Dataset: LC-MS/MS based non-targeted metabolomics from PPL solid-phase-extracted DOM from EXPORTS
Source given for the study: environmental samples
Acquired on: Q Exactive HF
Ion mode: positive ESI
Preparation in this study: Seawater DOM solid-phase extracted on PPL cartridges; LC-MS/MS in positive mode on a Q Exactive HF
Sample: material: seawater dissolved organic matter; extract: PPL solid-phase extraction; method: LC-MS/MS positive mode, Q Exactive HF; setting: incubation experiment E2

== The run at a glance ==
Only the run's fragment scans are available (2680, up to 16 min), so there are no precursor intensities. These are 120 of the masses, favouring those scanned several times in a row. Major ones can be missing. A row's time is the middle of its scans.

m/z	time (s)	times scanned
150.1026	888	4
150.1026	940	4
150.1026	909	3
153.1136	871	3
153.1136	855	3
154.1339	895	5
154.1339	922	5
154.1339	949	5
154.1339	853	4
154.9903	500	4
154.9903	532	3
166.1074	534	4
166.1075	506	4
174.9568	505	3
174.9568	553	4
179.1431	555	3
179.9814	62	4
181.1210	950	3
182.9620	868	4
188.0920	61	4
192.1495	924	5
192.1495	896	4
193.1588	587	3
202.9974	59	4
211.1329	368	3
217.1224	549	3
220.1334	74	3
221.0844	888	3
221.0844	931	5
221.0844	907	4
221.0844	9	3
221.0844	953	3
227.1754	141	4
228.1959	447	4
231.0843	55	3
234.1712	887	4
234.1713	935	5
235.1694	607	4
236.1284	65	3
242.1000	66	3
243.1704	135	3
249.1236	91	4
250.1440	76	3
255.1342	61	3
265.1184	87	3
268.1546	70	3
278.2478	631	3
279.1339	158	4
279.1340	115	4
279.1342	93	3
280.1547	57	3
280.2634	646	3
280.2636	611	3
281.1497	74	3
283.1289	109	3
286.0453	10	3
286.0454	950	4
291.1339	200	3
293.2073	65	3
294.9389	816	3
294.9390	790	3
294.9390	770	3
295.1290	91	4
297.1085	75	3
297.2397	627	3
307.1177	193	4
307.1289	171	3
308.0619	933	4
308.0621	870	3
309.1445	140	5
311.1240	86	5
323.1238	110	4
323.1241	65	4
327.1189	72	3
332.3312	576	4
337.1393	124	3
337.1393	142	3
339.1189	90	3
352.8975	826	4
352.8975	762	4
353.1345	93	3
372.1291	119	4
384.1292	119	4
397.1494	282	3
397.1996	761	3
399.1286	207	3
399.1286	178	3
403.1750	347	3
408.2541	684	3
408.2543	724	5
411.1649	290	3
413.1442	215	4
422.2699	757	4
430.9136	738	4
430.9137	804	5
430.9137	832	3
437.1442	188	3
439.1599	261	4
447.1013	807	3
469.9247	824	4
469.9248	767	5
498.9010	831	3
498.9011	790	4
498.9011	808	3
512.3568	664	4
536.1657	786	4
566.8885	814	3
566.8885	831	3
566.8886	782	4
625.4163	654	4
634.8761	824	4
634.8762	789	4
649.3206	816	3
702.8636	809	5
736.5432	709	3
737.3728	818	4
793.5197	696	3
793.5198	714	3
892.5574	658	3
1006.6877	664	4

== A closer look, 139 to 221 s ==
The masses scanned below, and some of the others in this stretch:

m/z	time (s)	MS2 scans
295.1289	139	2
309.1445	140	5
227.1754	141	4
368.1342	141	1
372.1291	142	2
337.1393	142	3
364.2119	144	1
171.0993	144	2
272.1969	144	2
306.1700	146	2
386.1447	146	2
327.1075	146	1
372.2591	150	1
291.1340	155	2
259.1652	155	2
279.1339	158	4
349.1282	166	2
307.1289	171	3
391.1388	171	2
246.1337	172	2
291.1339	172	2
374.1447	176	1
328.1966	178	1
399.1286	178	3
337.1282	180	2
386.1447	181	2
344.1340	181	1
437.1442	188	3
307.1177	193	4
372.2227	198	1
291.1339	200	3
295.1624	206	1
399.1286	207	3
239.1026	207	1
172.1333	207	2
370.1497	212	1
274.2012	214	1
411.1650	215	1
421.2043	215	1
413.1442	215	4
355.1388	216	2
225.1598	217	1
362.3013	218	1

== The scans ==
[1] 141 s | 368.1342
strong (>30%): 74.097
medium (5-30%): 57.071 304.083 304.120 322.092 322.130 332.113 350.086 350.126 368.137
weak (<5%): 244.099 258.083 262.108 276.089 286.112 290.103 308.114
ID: Composition C17H22NO8+; not identified further. Confidence 0.97.

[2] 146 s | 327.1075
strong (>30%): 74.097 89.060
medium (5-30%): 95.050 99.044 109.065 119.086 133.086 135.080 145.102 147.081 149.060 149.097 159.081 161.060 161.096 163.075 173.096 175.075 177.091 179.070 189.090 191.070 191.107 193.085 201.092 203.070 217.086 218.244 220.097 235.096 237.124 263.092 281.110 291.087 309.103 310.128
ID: Likely formula C15H18O8 ([M+H]+, ion C15H19O8+). Confidence 0.97.

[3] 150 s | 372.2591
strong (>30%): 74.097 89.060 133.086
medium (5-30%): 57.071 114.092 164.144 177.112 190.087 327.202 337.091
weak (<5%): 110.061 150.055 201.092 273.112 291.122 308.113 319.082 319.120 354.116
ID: Assigned product ions: 327.202 C14H31O8+, 177.112 C8H17O4+, 164.144 C11H18N+, 133.086 C6H13O3+, 89.060 C4H9O2+, 57.071 C4H9+. Ion formula probably C16H38NO8+. Confidence 0.64.

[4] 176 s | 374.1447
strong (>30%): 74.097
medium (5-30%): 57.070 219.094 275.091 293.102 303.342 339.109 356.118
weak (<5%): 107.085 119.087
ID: Composition C16H24NO9+; not identified further. Another ion of the same compound would help confirm this. Confidence 0.93.

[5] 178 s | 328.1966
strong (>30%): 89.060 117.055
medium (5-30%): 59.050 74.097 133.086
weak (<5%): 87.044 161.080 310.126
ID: Fragment formulas: 133.086 C6H13O3+, 117.055 C5H9O3+, 89.060 C4H9O2+, 59.050 C3H7O+. Likely formula C13H26O8 ([M+NH4]+, ion C13H30NO8+). Confidence 0.97. Likely class: Carboxylic acids and derivatives.
Ranked candidates for C13H26O8 [M+NH4]+:
- 0.23 COC(=O)COCCOCCOCCOCCOCCO
- 0.77 other

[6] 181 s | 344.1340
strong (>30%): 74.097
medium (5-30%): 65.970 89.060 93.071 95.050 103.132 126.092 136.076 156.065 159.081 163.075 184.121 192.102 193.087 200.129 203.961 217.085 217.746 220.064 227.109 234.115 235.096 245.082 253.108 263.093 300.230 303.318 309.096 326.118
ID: Ion formula probably C15H22NO8+. Another ion of the same compound would help confirm this. Confidence 0.88.

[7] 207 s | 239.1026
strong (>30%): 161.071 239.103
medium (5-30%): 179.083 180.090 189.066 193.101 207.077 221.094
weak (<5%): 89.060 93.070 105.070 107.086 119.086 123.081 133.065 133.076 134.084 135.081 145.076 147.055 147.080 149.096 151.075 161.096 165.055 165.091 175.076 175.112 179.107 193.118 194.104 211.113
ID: Peaks explained: 207.077 C10H11N2O3+, 189.066 C10H9N2O2+, 161.071 C9H9N2O+. Likely formula C11H14N2O4 ([M+H]+, ion C11H15N2O4+). Confidence 0.96.
Ranked candidates for C11H14N2O4 [M+H]+:
- 0.17 3-[5-(3-methoxy-3-oxopropyl)pyrazin-2-yl]propanoic acid, COC(=O)CCc1cnc(CCC(=O)O)cn1
- 0.83 other

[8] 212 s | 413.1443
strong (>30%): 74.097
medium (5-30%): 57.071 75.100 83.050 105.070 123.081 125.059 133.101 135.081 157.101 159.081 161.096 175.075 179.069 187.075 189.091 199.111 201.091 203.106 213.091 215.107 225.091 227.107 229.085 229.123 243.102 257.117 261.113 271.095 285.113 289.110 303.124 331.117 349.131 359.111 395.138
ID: Assigned ions: 201.091 C13H13O2+, 175.075 C11H11O2+. Ion formula probably C19H25O10+.

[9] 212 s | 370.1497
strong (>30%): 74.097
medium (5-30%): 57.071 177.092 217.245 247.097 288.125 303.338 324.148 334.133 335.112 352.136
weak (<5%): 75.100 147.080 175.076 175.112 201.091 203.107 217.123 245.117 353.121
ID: Ion formula probably C17H24NO8+. Confidence 0.82.

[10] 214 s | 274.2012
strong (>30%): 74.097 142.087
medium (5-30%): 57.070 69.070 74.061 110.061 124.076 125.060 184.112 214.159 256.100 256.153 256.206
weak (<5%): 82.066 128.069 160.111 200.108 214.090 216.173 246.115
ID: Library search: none. Formula candidates: C14H28NO4+, score 0.77. Small ions: 142.087 C7H12NO2+, 74.097 C4H12N+, 74.061 C3H8NO+, 69.070 C5H9+, 57.070 C4H9+.

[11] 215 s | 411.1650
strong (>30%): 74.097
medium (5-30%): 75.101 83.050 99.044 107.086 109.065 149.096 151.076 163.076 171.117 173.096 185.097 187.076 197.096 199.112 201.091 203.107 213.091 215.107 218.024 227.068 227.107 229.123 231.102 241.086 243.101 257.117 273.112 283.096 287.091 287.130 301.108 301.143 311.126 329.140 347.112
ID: Ion formula probably C20H27O9+. Confidence 0.68.

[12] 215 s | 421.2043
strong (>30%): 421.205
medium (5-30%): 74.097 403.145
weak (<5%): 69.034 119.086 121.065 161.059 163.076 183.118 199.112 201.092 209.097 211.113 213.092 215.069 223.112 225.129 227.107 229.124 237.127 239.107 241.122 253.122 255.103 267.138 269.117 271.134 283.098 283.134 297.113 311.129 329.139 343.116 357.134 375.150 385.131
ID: Ion formula probably C17H34NaO10+. Another ion of the same compound would help confirm this.

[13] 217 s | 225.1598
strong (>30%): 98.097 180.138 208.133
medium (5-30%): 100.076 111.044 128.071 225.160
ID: Peaks explained: 208.133 C12H18NO2+, 180.138 C11H18NO+, 128.071 C6H10NO2+, 111.044 C6H7O2+, 100.076 C5H10NO+, 98.097 C6H12N+. Tentatively N',N'-bis(prop-2-enyl)hexanediamide, C=CCN(CC=C)C(=O)CCCCC(N)=O (C12H20N2O2, [M+H]+). Confidence 0.59.
Ranked candidates for C12H20N2O2 [M+H]+:
- 0.59 N',N'-bis(prop-2-enyl)hexanediamide, C=CCN(CC=C)C(=O)CCCCC(N)=O
- 0.04 6-(7-azabicyclo[4.1.0]heptan-7-yl)-6-oxohexanamide, NC(=O)CCCCC(=O)N1C2CCCCC21
- 0.37 other

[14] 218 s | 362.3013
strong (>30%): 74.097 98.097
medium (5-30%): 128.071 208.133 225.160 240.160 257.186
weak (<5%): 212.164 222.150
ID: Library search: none. Formula candidates: C18H40N3O4+, score 0.27. Small ions: 128.071 C6H10NO2+, 98.097 C6H12N+, 74.097 C4H12N+.

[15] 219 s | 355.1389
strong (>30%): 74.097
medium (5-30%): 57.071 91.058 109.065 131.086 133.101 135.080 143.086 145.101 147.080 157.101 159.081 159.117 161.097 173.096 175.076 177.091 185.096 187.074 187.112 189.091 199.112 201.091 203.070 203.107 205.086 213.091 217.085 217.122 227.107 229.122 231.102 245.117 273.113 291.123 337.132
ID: Likely formula C17H22O8 ([M+H]+, ion C17H23O8+). Confidence 0.96.

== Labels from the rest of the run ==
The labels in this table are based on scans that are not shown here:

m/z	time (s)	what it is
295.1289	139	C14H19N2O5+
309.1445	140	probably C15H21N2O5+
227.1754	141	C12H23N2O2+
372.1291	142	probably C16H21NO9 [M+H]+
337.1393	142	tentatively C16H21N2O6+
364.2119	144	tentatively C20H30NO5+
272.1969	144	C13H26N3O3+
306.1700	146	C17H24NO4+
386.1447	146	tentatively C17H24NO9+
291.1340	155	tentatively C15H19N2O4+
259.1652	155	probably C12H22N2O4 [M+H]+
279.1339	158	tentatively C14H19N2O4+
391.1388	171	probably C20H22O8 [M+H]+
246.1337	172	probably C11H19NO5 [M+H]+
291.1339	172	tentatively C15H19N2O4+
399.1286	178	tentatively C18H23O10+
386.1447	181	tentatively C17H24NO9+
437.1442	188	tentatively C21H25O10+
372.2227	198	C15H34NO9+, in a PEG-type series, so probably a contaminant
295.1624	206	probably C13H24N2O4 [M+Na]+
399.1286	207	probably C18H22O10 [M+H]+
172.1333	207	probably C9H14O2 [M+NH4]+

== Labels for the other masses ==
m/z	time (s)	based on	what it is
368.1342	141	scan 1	C17H22NO8+
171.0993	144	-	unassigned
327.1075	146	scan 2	probably C15H18O8 [M+H]+
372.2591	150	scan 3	tentatively C16H38NO8+, in a PEG-type series, so probably a contaminant
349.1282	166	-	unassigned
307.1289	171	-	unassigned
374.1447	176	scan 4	probably C16H24NO9+
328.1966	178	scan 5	probably C13H26O8 [M+NH4]+, in a PEG-type series, so probably a contaminant
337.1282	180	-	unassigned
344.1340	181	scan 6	tentatively C15H22NO8+
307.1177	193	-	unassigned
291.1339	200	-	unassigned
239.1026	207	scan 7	probably C11H14N2O4 [M+H]+
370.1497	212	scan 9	tentatively C17H24NO8+
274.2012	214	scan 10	unassigned
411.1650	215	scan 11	tentatively C20H27O9+
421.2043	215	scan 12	tentatively C17H34NaO10+
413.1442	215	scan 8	tentatively C19H25O10+
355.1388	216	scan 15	probably C17H22O8 [M+H]+
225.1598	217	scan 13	tentatively N',N'-bis(prop-2-enyl)hexanediamide, C12H20N2O2 [M+H]+
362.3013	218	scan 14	unassigned